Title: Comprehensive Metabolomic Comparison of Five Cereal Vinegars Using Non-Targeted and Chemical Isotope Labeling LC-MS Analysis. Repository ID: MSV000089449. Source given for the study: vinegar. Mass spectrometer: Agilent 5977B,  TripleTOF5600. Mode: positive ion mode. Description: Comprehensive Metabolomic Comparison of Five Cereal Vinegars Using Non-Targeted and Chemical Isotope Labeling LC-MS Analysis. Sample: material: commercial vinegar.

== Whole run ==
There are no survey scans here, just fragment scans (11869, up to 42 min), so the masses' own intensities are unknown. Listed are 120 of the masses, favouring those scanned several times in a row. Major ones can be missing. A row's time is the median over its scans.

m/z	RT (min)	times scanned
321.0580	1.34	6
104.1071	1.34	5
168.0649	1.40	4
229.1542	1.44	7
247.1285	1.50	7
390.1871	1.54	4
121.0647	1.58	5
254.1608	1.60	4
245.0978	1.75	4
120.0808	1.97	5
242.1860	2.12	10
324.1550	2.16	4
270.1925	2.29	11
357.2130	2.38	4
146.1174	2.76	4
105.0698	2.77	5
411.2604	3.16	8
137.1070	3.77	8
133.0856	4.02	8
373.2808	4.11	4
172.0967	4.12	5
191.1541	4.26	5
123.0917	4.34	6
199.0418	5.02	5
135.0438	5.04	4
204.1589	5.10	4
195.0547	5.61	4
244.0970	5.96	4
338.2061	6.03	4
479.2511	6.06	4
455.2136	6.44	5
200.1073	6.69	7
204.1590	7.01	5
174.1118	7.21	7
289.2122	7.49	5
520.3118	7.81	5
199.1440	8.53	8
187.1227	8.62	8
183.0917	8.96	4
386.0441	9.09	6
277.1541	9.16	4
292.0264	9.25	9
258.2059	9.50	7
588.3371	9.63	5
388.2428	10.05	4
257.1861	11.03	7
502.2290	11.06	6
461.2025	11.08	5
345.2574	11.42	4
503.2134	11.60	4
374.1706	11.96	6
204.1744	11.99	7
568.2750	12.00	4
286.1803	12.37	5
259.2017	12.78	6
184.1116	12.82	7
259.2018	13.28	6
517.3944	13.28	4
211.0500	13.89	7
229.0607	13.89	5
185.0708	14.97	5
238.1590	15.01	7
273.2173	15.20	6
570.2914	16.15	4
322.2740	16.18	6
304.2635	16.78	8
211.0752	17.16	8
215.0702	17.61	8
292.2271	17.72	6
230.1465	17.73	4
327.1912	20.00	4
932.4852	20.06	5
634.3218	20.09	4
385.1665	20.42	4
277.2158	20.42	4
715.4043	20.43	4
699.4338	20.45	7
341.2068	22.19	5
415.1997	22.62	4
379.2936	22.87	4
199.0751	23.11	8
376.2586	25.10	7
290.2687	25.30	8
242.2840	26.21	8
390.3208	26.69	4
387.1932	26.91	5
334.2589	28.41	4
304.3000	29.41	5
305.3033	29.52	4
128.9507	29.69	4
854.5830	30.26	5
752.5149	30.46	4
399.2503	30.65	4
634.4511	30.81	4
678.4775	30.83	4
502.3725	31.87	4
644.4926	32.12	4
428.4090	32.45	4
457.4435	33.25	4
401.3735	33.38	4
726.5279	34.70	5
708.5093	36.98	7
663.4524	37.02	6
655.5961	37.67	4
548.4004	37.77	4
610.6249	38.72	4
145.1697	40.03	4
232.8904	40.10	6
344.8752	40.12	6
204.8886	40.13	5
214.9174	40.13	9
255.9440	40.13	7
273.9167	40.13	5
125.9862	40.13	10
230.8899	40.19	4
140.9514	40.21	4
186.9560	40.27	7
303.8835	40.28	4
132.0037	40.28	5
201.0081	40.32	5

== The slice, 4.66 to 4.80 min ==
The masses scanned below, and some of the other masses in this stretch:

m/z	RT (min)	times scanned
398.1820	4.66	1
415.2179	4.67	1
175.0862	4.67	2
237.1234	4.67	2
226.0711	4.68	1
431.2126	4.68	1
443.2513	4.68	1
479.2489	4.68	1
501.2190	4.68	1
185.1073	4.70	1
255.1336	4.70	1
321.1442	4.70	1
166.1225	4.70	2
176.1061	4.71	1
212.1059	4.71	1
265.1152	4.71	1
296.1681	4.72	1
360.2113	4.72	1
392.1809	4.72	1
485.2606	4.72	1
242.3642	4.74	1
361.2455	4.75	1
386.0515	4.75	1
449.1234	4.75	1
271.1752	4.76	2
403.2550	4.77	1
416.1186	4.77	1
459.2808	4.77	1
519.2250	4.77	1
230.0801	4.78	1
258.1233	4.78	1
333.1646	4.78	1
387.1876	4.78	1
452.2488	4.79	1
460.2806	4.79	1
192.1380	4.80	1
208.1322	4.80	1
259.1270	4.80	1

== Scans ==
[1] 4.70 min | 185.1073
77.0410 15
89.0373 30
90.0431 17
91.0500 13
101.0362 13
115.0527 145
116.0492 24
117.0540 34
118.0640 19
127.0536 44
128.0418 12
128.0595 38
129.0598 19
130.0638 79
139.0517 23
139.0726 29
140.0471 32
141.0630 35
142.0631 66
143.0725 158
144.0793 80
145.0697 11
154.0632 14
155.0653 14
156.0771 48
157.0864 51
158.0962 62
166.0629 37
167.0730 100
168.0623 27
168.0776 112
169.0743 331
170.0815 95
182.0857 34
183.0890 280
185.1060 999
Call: Ion formula C12H13N2+; adduct and structure open. Another ion of the same compound would help confirm this.

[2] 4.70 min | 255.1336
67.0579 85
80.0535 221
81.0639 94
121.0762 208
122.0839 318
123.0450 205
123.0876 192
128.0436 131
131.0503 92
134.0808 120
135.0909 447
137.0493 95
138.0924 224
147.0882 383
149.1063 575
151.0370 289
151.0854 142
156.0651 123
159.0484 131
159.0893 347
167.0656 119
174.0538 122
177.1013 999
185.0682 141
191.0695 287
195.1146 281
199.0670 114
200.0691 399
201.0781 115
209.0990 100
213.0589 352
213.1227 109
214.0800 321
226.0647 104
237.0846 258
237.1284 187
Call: Ion formula probably C12H19N2O4+.
Peaks:
  213.1227 = C10H17N2O3+ loss of C2H2O
  191.0695 = C11H11O3+
  177.1013 = C10H13N2O+ loss of C2H6O3
  174.0538 = C10H8NO2+
  156.0651 = C7H10NO3+ loss of C5H9NO
  151.0854 = C8H11N2O+ loss of C4H8O3
  149.1063 = C9H13N2+ loss of C3H6O4
  138.0924 = C8H12NO+ loss of C4H7NO3
  135.0909 = C8H11N2+ loss of C4H8O4
  134.0808 = C5H12NO3+ loss of C7H7NO
  131.0503 = C9H7O+
  123.0450 = C7H7O2+ loss of C5H12N2O2
  121.0762 = C7H9N2+ loss of C5H10O4

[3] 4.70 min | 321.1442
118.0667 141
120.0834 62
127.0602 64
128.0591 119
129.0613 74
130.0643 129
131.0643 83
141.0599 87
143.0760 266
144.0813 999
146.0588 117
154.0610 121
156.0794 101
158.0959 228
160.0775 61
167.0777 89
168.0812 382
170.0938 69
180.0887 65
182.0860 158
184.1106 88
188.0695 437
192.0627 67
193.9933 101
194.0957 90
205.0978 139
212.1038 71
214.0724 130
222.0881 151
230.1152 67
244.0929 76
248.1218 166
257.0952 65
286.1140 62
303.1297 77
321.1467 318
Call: Ion C16H21N2O5+, likely [M+H]+ of C16H20N2O5; structure open.
Peaks:
  321.1467 = precursor
  214.0724 = C9H12NO5+ loss of C7H9N
  205.0978 = C11H13N2O2+ loss of C5H8O3
  194.0957 = C14H12N+
  188.0695 = C11H10NO2+ loss of C5H11NO3
  168.0812 = C12H10N+ loss of C4H11NO5
  158.0959 = C11H12N+ loss of C5H9NO5
  144.0813 = C10H10N+ loss of C6H11NO5
  130.0643 = C9H8N+ loss of C7H13NO5

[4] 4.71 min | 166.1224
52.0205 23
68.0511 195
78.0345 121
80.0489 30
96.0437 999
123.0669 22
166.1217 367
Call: Ion formula C10H16NO+; adduct and structure open.
Peaks:
  166.1217 = precursor
  96.0437 = C5H6NO+ loss of C5H10
  78.0345 = C5H4N+ loss of C5H12O

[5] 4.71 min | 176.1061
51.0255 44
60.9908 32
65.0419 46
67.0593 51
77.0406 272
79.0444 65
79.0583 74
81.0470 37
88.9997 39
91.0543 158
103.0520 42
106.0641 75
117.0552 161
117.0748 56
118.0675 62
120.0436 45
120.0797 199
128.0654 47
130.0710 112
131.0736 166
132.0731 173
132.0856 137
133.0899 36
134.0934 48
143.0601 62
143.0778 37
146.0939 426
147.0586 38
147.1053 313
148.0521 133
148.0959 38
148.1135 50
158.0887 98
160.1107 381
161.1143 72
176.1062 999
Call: Ion formula probably C11H14NO+. The call may need more than this one scan.

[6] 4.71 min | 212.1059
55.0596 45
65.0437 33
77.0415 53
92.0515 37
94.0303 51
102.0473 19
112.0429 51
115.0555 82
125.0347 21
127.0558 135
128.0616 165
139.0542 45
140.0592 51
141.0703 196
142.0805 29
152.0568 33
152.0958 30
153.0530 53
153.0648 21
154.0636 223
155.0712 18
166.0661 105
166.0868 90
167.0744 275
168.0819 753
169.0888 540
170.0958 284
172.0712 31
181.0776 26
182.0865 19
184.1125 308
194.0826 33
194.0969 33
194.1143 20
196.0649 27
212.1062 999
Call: Ion C14H14NO+, likely [M+H]+ of C14H13NO; structure open.
Peaks:
  212.1062 = precursor
  194.0969 = C14H12N+ loss of H2O
  184.1125 = C13H14N+ loss of CO
  170.0958 = C12H12N+ loss of C2H2O
  168.0819 = C12H10N+ loss of C2H4O
  166.0661 = C12H8N+ loss of C2H6O
  141.0703 = C11H9+ loss of C3H5NO
  139.0542 = C11H7+ loss of C3H7NO
  115.0555 = C9H7+ loss of C5H7NO

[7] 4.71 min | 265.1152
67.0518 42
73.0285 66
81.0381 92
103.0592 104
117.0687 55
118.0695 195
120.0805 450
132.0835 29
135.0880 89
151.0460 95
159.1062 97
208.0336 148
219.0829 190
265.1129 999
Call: By mass alone: 120.0805 C8H10N+, 73.0285 C3H5O2+. Often a marker: 120.0805 (phenylalanine immonium); isomers are possible.

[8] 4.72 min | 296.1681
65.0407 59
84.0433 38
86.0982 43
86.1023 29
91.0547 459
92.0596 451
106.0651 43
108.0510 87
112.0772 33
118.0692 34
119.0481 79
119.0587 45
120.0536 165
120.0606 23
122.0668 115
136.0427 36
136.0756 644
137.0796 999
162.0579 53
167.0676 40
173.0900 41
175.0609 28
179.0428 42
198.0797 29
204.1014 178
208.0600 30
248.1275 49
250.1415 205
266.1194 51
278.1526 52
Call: Ion formula C15H23N2O4+; adduct and structure open. What was isolated is the M+1 isotope of that ion.

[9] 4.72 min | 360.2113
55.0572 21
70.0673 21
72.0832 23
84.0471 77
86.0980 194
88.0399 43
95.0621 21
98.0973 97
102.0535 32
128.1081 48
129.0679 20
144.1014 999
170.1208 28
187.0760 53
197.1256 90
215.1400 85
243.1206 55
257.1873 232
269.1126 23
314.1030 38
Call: Ion C16H30N3O6+, likely [M+H]+ of C16H29N3O6; structure open.
Peaks:
  257.1873 = C13H25N2O3+ loss of C3H5NO3
  215.1400 = C10H19N2O3+ loss of C6H11NO3
  187.0760 = C12H11O2+
  144.1014 = C7H14NO2+
  128.1081 = C7H14NO+
  98.0973 = C6H12N+
  88.0399 = C3H6NO2+

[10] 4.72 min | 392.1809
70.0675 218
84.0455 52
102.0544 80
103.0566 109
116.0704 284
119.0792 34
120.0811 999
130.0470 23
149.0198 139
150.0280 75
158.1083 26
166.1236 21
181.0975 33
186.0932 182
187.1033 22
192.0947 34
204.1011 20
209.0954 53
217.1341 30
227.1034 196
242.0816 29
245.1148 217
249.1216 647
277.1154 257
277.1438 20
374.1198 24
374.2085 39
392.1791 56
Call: [M+H]+ of C19H25N3O6; probably Phe-Glu-Pro, NC(Cc1ccccc1)C(=O)NC(CCC(=O)O)C(=O)N1CCCC1C(=O)O or a near isomer. Class: Carboxylic acids and derivatives.
Peaks:
  392.1791 = precursor
  245.1148 = C10H17N2O5+ loss of C9H9NO
  227.1034 = C10H15N2O4+ loss of C9H11NO2
  209.0954 = C15H13O+ loss of C4H13N3O5
  149.0198 = C3H5N2O5+
  120.0811 = C8H10N+
  116.0704 = C5H10NO2+
  102.0544 = C4H8NO2+
  84.0455 = C4H6NO+

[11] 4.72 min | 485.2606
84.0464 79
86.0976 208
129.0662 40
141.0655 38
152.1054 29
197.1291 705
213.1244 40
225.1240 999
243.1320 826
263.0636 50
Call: Ion formula C22H37N4O8+; adduct and structure open.
Peaks:
  263.0636 = C7H11N4O7+
  243.1320 = C6H19N4O6+
  225.1240 = C11H17N2O3+
  213.1244 = C10H17N2O3+
  197.1291 = C10H17N2O2+
  129.0662 = C5H9N2O2+
  86.0976 = C5H12N+

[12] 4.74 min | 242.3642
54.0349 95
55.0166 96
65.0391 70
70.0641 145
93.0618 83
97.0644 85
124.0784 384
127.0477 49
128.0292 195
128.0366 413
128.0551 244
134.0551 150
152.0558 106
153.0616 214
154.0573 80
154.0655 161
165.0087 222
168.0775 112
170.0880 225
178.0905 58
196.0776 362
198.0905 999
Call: No annotation.

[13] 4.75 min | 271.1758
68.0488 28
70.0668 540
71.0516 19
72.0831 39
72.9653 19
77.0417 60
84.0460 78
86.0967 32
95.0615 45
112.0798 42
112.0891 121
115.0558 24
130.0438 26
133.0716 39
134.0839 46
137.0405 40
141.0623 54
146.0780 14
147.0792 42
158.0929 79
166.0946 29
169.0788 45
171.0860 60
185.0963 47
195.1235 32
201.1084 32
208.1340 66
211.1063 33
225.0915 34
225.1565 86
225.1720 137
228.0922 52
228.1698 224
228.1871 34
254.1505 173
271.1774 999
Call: Ion C12H23N4O3+, likely [M+H]+ of C12H22N4O3; structure open.

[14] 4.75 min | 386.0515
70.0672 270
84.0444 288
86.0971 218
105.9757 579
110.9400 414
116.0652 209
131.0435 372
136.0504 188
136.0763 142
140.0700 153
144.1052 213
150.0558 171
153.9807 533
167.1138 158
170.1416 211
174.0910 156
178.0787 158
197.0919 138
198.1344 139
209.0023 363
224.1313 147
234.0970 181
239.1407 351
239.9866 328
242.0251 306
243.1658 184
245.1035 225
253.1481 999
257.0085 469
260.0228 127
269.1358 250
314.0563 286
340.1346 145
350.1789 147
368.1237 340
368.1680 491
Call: Losses from the precursor: C5H7NO3 to 257.0085. By mass alone: 86.0971 C5H12N+, 84.0444 C4H6NO+. Often a marker: 86.0971 (leucine or isoleucine immonium), 84.0444 (glutamate or glutamine fragment); isomers are possible.

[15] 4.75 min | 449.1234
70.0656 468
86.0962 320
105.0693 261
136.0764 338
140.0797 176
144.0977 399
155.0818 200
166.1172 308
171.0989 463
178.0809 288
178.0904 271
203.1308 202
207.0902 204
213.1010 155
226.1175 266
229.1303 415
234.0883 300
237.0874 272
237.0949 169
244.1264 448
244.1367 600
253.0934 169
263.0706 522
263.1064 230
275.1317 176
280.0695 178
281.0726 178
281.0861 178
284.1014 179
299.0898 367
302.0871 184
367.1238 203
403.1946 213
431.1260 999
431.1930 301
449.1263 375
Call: By mass alone: 86.0962 C5H12N+, 70.0656 C4H8N+. Often a marker: 86.0962 (leucine or isoleucine immonium), 70.0656 (proline immonium); isomers are possible.

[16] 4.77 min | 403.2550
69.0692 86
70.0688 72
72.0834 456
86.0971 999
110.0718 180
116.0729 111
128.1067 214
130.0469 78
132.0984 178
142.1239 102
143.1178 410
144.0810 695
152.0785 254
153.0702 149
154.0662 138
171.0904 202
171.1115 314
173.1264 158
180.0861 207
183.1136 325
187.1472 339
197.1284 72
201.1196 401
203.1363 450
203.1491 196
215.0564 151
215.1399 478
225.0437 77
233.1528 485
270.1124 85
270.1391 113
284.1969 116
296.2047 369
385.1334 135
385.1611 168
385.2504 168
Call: Ion formula probably C18H35N4O6+. Another ion of the same compound would help confirm this.
Peaks:
  284.1969 = C14H26N3O3+ loss of C4H9NO3
  233.1528 = C15H21O2+
  215.1399 = C10H19N2O3+ loss of C8H16N2O3
  203.1491 = C8H19N4O2+
  197.1284 = C10H17N2O2+
  187.1472 = C14H19+
  183.1136 = C9H15N2O2+
  180.0861 = C6H14NO5+
  171.0904 = C11H11N2+
  154.0662 = C11H8N+
  153.0702 = C12H9+
  144.0810 = C10H10N+
  143.1178 = C7H15N2O+
  142.1239 = C8H16NO+
  128.1067 = C7H14NO+
  110.0718 = C5H8N3+
  86.0971 = C5H12N+
  69.0692 = C5H9+

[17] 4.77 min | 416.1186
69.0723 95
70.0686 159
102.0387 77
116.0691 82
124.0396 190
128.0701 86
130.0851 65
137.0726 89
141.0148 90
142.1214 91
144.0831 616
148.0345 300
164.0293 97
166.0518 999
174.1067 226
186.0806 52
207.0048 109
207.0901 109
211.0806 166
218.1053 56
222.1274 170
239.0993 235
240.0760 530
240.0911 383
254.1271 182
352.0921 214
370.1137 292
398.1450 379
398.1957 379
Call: Losses from the precursor: CH2O2 to 370.1137. Ranked ion formulas (unconfirmed): C21H23ClN3O2S+ 0.36.

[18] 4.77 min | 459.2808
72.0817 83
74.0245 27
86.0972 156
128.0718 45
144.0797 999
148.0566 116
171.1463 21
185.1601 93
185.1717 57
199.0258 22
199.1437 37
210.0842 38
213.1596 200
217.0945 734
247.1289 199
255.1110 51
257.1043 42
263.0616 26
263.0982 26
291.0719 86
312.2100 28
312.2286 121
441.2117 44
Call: By mass alone: 86.0972 C5H12N+, 72.0817 C4H10N+. Often a marker: 86.0972 (leucine or isoleucine immonium); isomers are possible.

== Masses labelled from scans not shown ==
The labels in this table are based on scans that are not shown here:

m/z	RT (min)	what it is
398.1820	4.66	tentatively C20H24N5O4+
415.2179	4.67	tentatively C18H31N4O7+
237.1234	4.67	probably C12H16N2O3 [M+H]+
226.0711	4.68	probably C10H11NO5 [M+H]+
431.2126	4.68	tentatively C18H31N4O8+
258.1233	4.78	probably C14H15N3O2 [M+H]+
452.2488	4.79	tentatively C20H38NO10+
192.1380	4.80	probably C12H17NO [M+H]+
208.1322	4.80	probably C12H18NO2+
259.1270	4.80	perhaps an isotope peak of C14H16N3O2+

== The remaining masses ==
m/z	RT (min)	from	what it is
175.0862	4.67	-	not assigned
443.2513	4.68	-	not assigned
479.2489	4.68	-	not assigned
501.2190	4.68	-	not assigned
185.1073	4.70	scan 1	probably C12H13N2+
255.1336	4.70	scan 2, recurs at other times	tentatively C12H19N2O4+ (perhaps background, or a peak's tail)
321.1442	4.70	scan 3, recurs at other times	probably C16H20N2O5 [M+H]+ (perhaps background, or a peak's tail)
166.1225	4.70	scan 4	C10H16NO+
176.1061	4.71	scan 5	tentatively C11H14NO+
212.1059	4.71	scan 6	probably C14H13NO [M+H]+
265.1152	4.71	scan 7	not assigned
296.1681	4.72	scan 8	perhaps an isotope peak of C15H23N2O4+
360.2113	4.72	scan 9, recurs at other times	probably C16H29N3O6 [M+H]+ (perhaps background, or a peak's tail)
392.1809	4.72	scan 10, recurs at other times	likely Phe-Glu-Pro or an isomer, C19H25N3O6 [M+H]+ (perhaps background, or a peak's tail)
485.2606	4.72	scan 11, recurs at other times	C22H37N4O8+ (perhaps background, or a peak's tail)
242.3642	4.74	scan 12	not assigned
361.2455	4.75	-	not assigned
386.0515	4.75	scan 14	not assigned
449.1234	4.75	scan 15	not assigned
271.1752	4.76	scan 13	probably C12H22N4O3 [M+H]+
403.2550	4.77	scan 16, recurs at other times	tentatively C18H35N4O6+ (perhaps background, or a peak's tail)
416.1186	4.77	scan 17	not assigned
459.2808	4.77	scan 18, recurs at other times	not assigned (perhaps background, or a peak's tail)
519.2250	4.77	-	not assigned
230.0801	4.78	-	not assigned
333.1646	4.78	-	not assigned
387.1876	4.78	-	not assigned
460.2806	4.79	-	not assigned